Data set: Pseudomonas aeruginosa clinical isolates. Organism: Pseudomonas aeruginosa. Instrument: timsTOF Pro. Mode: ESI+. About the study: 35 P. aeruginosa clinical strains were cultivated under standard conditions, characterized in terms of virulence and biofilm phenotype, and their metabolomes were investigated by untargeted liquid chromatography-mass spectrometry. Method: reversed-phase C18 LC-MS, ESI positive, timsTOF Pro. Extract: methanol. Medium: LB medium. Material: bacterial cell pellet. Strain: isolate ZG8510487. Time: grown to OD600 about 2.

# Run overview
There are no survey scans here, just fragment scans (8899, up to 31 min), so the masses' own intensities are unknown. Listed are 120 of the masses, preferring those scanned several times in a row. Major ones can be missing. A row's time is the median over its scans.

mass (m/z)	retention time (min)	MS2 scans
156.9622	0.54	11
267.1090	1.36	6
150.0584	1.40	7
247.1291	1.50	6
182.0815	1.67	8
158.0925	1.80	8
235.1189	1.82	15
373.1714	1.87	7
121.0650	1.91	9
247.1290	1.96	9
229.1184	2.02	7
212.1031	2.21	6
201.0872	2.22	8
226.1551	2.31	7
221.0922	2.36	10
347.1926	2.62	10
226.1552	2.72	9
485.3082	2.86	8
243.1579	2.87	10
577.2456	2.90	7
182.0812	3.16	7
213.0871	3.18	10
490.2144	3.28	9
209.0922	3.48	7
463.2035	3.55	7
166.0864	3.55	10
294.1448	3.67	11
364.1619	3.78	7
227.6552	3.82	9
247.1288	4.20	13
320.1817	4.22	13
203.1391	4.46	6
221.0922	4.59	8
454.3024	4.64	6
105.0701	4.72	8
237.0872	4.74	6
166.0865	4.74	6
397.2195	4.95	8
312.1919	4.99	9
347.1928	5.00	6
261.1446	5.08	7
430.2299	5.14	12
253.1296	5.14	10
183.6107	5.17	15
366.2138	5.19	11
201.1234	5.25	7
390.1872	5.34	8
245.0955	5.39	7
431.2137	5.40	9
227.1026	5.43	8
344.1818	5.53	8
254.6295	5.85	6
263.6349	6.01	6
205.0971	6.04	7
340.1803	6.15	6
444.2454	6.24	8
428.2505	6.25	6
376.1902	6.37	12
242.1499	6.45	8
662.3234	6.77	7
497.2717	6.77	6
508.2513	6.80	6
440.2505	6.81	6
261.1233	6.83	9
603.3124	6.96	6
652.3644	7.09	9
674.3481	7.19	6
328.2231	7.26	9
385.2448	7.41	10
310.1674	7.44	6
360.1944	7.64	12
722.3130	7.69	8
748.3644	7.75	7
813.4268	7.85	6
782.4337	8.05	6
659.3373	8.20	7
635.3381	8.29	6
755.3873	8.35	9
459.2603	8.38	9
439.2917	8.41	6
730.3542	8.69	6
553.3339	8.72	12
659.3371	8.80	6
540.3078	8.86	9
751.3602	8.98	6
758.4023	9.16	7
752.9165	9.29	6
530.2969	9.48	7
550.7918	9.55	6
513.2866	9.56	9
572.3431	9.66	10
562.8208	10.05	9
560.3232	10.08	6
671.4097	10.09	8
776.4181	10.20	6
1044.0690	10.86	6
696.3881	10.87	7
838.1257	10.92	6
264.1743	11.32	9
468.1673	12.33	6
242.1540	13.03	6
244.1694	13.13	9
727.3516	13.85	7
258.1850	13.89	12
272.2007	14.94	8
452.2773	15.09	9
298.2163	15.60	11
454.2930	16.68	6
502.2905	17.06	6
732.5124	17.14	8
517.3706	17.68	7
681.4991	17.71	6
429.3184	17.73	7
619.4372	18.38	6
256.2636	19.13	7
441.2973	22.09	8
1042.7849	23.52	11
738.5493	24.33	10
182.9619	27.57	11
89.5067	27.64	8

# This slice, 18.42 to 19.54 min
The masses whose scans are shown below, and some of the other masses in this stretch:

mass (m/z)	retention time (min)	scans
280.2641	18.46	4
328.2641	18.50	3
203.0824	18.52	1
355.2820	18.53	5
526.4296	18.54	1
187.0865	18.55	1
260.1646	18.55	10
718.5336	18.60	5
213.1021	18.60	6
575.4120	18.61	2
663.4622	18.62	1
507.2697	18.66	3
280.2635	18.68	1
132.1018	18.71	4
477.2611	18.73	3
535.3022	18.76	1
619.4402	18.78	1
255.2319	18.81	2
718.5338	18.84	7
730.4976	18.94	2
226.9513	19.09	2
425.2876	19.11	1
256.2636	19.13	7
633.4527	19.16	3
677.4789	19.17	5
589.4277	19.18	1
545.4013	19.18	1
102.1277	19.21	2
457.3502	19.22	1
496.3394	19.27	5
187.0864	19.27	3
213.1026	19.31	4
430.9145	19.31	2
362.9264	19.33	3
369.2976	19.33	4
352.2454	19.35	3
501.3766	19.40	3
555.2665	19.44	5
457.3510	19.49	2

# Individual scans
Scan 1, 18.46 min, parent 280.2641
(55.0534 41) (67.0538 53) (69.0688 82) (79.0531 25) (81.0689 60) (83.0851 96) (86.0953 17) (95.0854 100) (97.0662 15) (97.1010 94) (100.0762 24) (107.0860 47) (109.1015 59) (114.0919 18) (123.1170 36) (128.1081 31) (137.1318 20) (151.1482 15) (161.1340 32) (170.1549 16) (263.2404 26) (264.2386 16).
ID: Composition C18H34NO+; not identified further. Estimated probability 1.00.
Fragment ions:
  170.1549 = C10H20NO+
  151.1482 = C11H19+
  137.1318 = C10H17+
  123.1170 = C9H15+
  114.0919 = C6H12NO+
  109.1015 = C8H13+
  107.0860 = C8H11+
  100.0762 = C5H10NO+
  97.1010 = C7H13+
  95.0854 = C7H11+
  83.0851 = C6H11+
  67.0538 = C5H7+
  55.0534 = C4H7+

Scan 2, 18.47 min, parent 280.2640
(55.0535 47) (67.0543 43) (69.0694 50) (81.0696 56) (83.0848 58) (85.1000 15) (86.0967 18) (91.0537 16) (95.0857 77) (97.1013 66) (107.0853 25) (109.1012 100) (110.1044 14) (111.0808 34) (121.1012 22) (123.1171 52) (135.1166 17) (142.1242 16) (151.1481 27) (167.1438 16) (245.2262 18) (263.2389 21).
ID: Composition C18H34NO+; not identified further. Estimated probability 1.00.
Fragment ions:
  245.2262 = C18H29+ (loss of H2O + NH3)
  167.1438 = C11H19O+
  151.1481 = C11H19+
  135.1166 = C10H15+
  123.1171 = C9H15+
  121.1012 = C9H13+
  111.0808 = C7H11O+
  109.1012 = C8H13+
  107.0853 = C8H11+
  97.1013 = C7H13+
  95.0857 = C7H11+
  91.0537 = C7H7+
  86.0967 = C5H12N+
  83.0848 = C6H11+
  81.0696 = C6H9+
  69.0694 = C5H9+
  67.0543 = C5H7+
  55.0535 = C4H7+

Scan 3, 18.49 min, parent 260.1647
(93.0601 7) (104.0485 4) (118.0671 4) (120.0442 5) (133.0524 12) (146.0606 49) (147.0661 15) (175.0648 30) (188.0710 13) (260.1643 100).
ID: Putatively 2-heptyl-3-hydroxy-4(1H)-Quinolone (C16H21NO2, [M+H]+): CCCCCCCc1[nH]c2ccccc2c(=O)c1O. (Organoheterocyclic compounds / Quinolines and derivatives).
Fragment ions:
  260.1643 = C16H22NO2+ precursor
  188.0710 = C11H10NO2+ (*CCc1[nH]c2ccccc2c(=O)c1O)
  146.0606 = C9H8NO+
  133.0524 = C8H7NO+•

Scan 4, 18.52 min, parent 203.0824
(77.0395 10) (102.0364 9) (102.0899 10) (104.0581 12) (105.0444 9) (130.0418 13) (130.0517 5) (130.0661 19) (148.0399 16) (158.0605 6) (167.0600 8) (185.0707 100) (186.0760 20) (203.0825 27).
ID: Tentatively Vasicinone, O=c1c2ccccc2nc2n1CCC2O (C11H10N2O2, [M+H]+). Estimated probability 0.63. Likely class: Diazanaphthalenes.
Fragment ions:
  203.0825 = C11H11N2O2+ precursor
  185.0707 = C11H9N2O+ (loss of H2O)
  167.0600 = C11H7N2+ (loss of 2 H2O)
  158.0605 = C10H8NO+ (loss of CH3NO)
  148.0399 = C8H6NO2+ (loss of C3H5N)
  130.0661 = C9H8N+ (loss of C2H3NO2)
  130.0418 = C9H6O+•
  105.0444 = C6H5N2+ (loss of C5H6O2)
  77.0395 = C6H5+
Ranked candidates for C11H10N2O2 [M+H]+:
  Vasicinone, O=c1c2ccccc2nc2n1CCC2O, p=0.63
  none of these, p=0.37

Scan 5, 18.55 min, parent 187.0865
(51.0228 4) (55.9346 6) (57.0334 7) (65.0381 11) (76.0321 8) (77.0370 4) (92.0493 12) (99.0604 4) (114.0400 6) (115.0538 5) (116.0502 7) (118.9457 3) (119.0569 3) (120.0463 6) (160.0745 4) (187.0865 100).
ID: Likely formula C11H10N2O ([M+H]+, ion C11H11N2O+). Estimated probability 0.91.
Fragment ions:
  187.0865 = C11H11N2O+ precursor
  116.0502 = C8H6N+ (loss of C3H5NO)
  115.0538 = C9H7+ (loss of C2H4N2O)
  92.0493 = C6H6N+ (loss of C5H5NO)
  65.0381 = C5H5+
  57.0334 = C3H5O+
  51.0228 = C4H3+
Ranked candidates for C11H10N2O [M+H]+:
  Deoxyvasicinone, O=c1c2ccccc2nc2n1CCC2, p=0.17
  none of these, p=0.83

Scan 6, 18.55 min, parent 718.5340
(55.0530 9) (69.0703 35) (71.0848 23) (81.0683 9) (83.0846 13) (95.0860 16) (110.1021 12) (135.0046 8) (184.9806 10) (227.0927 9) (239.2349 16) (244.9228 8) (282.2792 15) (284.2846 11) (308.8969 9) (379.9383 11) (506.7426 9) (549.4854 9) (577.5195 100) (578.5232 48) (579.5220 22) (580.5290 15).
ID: [M+H]+ of PE 34:1, C39H76NO8P (rule-based lipid annotation).
Fragment ions:
  577.5195 = C37H69O4+
  282.2792 = C18H36NO+
  95.0860 = C7H11+
  71.0848 = C5H11+
  69.0703 = C5H9+

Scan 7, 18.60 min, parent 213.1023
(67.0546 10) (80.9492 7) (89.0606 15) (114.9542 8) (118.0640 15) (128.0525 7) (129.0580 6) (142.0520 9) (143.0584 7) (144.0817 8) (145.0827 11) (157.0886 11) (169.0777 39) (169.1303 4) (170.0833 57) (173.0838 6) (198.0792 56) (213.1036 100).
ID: Likely formula C13H12N2O ([M+H]+, ion C13H13N2O+). Estimated probability 0.90.
Fragment ions:
  213.1036 = C13H13N2O+ precursor
  198.0792 = C12H10N2O+•
  173.0838 = C11H11NO+•
  170.0833 = C11H10N2+•
  157.0886 = C11H11N+•
  144.0817 = C10H10N+ (loss of C3H3NO)
  142.0520 = C9H6N2+•
  67.0546 = C5H7+
Ranked candidates for C13H12N2O [M+H]+:
  Harmine, COc1ccc2c(c1)[nH]c1c(C)nccc12, p=0.39
  6-Methoxyharman, COc1ccc2[nH]c3c(C)nccc3c2c1, p=0.11
  none of these, p=0.50

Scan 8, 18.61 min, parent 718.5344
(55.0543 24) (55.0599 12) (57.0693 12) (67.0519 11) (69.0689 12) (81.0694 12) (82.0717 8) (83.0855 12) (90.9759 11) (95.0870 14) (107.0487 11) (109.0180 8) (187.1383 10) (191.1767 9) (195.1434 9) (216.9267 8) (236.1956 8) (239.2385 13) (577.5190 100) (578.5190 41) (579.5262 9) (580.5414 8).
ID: Fragments are those of a phosphatidylethanolamine. Mass fits PE 34:1, C39H76NO8P, as [M+H]+.
Fragment ions:
  577.5190 = C37H69O4+
  107.0487 = C7H7O+
  83.0855 = C6H11+
  81.0694 = C6H9+
  57.0693 = C4H9+
  55.0543 = C4H7+

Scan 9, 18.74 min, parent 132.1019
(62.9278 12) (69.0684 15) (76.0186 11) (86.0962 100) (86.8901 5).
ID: Likely formula C6H13NO2 ([M+H]+, ion C6H14NO2+). Estimated probability 0.98.
Fragment ions:
  86.0962 = C5H12N+ (loss of CH2O2)

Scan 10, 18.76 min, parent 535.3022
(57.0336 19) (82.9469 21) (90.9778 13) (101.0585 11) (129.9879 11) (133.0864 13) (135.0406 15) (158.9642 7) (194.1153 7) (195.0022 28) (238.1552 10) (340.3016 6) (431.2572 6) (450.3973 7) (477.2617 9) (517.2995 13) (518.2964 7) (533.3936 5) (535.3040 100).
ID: Low-mass fragments fit 133.0864 C6H13O3+, 57.0336 C3H5O+. Often a marker: 133.0864 (polyethylene glycol unit); isomers are possible. Formula: undetermined. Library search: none.

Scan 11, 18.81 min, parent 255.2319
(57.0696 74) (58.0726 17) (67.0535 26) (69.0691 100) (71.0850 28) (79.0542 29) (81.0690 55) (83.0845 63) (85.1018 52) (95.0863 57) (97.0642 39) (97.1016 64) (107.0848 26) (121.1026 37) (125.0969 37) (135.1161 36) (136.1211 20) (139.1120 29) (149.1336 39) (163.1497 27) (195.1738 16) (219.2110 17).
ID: Composition C16H31O2+; not identified further. Estimated probability 1.00. Likely class: Fatty Acyls.
Fragment ions:
  219.2110 = C16H27+ (loss of 2 H2O)
  195.1738 = C13H23O+ (loss of C3H8O)
  139.1120 = C9H15O+
  135.1161 = C10H15+
  125.0969 = C8H13O+
  107.0848 = C8H11+
  97.1016 = C7H13+
  97.0642 = C6H9O+
  95.0863 = C7H11+
  85.1018 = C6H13+
  81.0690 = C6H9+
  79.0542 = C6H7+
  71.0850 = C5H11+
  69.0691 = C5H9+
  67.0535 = C5H7+
  57.0696 = C4H9+

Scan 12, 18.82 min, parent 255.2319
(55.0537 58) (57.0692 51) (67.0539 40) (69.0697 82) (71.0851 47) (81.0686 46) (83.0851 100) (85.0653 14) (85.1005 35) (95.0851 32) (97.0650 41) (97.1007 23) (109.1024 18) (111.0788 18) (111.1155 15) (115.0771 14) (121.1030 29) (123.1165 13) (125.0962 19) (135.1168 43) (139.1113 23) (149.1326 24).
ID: Composition C16H31O2+; not identified further. Estimated probability 1.00.
Fragment ions:
  139.1113 = C9H15O+
  135.1168 = C10H15+
  125.0962 = C8H13O+
  123.1165 = C9H15+
  97.1007 = C7H13+
  97.0650 = C6H9O+
  95.0851 = C7H11+
  85.1005 = C6H13+
  85.0653 = C5H9O+
  83.0851 = C6H11+
  71.0851 = C5H11+
  69.0697 = C5H9+
  67.0539 = C5H7+
  57.0692 = C4H9+
  55.0537 = C4H7+

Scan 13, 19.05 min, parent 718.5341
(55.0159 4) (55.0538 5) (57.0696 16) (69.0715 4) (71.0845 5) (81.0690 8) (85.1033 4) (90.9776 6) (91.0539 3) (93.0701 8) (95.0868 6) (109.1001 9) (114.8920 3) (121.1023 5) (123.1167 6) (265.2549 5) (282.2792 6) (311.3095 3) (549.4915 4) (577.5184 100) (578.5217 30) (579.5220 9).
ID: Lipid: PE 34:1 (C39H76NO8P, [M+H]+).
Fragment ions:
  577.5184 = C37H69O4+
  282.2792 = C18H36NO+
  123.1167 = C9H15+
  93.0701 = C7H9+
  81.0690 = C6H9+
  57.0696 = C4H9+
  55.0538 = C4H7+

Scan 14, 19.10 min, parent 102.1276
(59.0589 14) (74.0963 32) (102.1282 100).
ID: Likely formula C6H15N ([M+H]+, ion C6H16N+). Estimated probability 0.96. Likely class: Organonitrogen compounds.
Fragment ions:
  102.1282 = C6H16N+ precursor
  74.0963 = C4H12N+ (loss of C2H4)
Ranked candidates for C6H15N [M+H]+:
  Triethylamine, CCN(CC)CC, p=0.15
  hexylamine, CCCCCCN, p=0.03
  none of these, p=0.82

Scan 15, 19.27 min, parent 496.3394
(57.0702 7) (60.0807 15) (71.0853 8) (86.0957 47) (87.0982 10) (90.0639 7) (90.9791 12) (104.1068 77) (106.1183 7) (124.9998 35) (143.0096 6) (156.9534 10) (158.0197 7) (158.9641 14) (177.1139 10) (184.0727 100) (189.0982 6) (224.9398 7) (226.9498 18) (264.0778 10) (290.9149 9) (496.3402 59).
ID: Level 3: LPC 16:0 | C24H50NO7P | [M+H]+.
Fragment ions:
  496.3402 = C24H51NO7P+ precursor
  184.0727 = C5H15NO4P+
  156.9534 = CH2O7P+
  143.0096 = C2H8O5P+
  124.9998 = C2H6O4P+
  104.1068 = C5H14NO+
  86.0957 = C5H12N+
  71.0853 = C5H11+
  60.0807 = C3H10N+
  57.0702 = C4H9+

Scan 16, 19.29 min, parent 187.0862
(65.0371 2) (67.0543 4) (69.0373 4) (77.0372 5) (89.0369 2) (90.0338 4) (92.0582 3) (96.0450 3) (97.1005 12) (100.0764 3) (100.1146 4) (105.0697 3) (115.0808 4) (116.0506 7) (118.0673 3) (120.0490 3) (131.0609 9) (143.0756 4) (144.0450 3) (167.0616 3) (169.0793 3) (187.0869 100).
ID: Composition C11H11N2O+; not identified further. This scan alone may not settle the call.

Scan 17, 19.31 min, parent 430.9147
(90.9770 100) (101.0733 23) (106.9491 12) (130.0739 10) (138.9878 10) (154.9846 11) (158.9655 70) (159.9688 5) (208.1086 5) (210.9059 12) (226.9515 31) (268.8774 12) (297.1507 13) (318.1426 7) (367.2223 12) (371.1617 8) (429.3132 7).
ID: Reads as salt cluster ion. Estimated probability 0.80.

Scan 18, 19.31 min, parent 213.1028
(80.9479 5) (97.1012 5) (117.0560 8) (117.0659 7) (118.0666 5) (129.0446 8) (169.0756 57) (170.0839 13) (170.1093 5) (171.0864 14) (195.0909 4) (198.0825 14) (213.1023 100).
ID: Likely formula C13H12N2O ([M+H]+, ion C13H13N2O+). This scan alone may not settle the call. Estimated probability 0.86.
Fragment ions:
  213.1023 = C13H13N2O+ precursor
  195.0909 = C13H11N2+ (loss of H2O)
  170.0839 = C11H10N2+•
  169.0756 = C11H9N2+ (loss of C2H4O)
  129.0446 = C8H5N2+ (loss of C5H8O)
Ranked candidates for C13H12N2O [M+H]+:
  Harmine, COc1ccc2c(c1)[nH]c1c(C)nccc12, p=0.35
  6-Methoxyharman, COc1ccc2[nH]c3c(C)nccc3c2c1, p=0.08
  none of these, p=0.57

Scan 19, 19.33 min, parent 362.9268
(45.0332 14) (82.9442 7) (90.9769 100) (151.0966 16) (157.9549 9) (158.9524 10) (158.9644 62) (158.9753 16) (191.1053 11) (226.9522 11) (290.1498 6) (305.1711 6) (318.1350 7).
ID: Reads as salt cluster ion. Estimated probability 0.97.

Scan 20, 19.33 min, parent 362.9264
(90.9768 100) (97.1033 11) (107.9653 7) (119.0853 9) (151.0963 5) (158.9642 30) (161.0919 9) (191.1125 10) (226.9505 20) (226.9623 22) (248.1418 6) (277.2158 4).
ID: Reads as salt cluster ion. Estimated probability 0.80.

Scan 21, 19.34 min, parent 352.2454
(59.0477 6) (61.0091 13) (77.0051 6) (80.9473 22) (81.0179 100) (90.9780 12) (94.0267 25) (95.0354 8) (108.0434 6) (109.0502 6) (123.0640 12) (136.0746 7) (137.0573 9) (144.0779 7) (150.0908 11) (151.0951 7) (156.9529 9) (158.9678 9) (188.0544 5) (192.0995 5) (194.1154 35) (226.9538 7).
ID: Likely formula C18H35NO4 ([M+Na]+, ion C18H35NNaO4+). This scan alone may not settle the call. Estimated probability 0.71.
Fragment ions:
  194.1154 = C9H17NNaO2+
  192.0995 = C9H15NNaO2+
  150.0908 = C9H12NO+
  137.0573 = C6H10NaO2+
  109.0502 = C3H9O4+
  94.0267 = C3H5NNaO+
Ranked candidates for C18H35NO4 [M+Na]+:
  CCCCCCCCC1OOC(CCCCCCCC(N)=O)O1 (in silico), p=0.11
  none of these, p=0.89

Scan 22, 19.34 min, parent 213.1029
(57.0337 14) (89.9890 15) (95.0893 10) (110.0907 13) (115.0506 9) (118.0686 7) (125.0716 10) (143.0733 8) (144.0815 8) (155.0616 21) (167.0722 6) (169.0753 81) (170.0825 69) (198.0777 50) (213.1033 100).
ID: Composition C13H13N2O+; not identified further. This scan alone may not settle the call.

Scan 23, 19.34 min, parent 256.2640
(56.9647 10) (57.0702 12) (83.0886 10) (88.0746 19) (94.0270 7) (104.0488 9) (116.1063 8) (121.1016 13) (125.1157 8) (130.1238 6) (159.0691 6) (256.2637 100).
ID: Likely formula C16H33NO ([M+H]+, ion C16H34NO+).

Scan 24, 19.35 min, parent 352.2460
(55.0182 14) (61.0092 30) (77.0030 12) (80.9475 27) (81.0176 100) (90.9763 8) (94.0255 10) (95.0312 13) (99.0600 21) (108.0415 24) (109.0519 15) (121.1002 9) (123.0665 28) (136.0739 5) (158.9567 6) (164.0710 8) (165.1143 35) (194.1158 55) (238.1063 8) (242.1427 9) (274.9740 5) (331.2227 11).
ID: Likely formula C18H35NO4 ([M+Na]+, ion C18H35NNaO4+). This scan alone may not settle the call. Estimated probability 0.72.
Fragment ions:
  194.1158 = C9H17NNaO2+
  165.1143 = C10H15NO+•
  136.0739 = C6H11NNaO+
  109.0519 = C6H7NO+•
  108.0415 = C4H7NNaO+
  94.0255 = C3H5NNaO+
  55.0182 = C3H3O+
Ranked candidates for C18H35NO4 [M+Na]+:
  CCCCCCCCC1OOC(CCCCCCCC(N)=O)O1 (in silico), p=0.14
  none of these, p=0.86

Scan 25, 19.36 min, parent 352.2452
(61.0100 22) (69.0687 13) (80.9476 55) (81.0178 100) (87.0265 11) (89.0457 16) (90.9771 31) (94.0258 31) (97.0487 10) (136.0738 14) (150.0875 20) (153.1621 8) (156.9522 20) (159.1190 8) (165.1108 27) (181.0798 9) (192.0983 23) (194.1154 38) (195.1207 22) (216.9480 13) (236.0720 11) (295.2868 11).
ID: Best ion formula, uncertain: C18H35NNaO4+. This scan alone may not settle the call.

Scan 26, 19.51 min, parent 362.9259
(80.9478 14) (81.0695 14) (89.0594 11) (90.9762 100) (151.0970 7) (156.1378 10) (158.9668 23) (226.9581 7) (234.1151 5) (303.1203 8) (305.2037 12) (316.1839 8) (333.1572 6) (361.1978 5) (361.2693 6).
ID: Reads as salt cluster ion. This scan alone may not settle the call. Estimated probability 0.92.

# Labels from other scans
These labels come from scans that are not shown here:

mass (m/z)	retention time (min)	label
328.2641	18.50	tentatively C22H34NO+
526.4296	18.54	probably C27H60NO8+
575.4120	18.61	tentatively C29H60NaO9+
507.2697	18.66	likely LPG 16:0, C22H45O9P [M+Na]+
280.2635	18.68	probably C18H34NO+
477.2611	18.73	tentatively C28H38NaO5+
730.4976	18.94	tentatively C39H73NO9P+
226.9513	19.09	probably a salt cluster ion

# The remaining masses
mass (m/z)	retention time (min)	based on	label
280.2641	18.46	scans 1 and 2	C18H34NO+
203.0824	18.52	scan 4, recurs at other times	tentatively Vasicinone, C11H10N2O2 [M+H]+ (perhaps background, or a peak's tail)
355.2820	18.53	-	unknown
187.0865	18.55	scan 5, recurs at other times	probably C11H10N2O [M+H]+ (perhaps background, or a peak's tail)
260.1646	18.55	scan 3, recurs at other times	putatively 2-heptyl-3-hydroxy-4(1H)-Quinolone, C16H21NO2 [M+H]+ (perhaps background, or a peak's tail)
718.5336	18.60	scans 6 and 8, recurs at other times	PE 34:1, C39H76NO8P [M+H]+ (perhaps background, or a peak's tail)
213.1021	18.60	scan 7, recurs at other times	probably C13H12N2O [M+H]+ (perhaps background, or a peak's tail)
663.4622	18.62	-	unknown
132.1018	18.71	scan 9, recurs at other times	probably C6H13NO2 [M+H]+ (perhaps background, or a peak's tail)
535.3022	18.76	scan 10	unknown
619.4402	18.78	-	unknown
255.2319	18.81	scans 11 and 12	C16H31O2+
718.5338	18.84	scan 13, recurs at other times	PE 34:1, C39H76NO8P [M+H]+ (perhaps background, or a peak's tail)
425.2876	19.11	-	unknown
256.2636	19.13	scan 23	probably C16H33NO [M+H]+
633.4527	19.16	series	likely a PEG-type polymer or detergent, one of a series with steps of C2H4O
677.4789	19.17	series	likely a PEG-type polymer or detergent, one of a series with steps of C2H4O
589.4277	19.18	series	likely a PEG-type polymer or detergent, one of a series with steps of C2H4O
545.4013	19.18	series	likely a PEG-type polymer or detergent, one of a series with steps of C2H4O
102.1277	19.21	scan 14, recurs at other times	probably C6H15N [M+H]+ (perhaps background, or a peak's tail)
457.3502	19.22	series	likely a PEG-type polymer or detergent, one of a series with steps of C2H4O
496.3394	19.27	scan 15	LPC 16:0, C24H50NO7P [M+H]+
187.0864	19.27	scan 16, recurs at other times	probably C11H11N2O+ (perhaps background, or a peak's tail)
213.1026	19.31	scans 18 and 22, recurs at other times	probably C13H12N2O [M+H]+ (perhaps background, or a peak's tail)
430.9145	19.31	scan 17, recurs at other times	probably a salt cluster ion (perhaps background, or a peak's tail)
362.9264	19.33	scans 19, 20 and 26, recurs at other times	probably a salt cluster ion (perhaps background, or a peak's tail)
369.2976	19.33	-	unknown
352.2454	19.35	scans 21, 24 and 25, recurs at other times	probably C18H35NO4 [M+Na]+ (perhaps background, or a peak's tail)
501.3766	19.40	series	likely a PEG-type polymer or detergent, one of a series with steps of C2H4O
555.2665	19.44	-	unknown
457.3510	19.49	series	likely a PEG-type polymer or detergent, one of a series with steps of C2H4O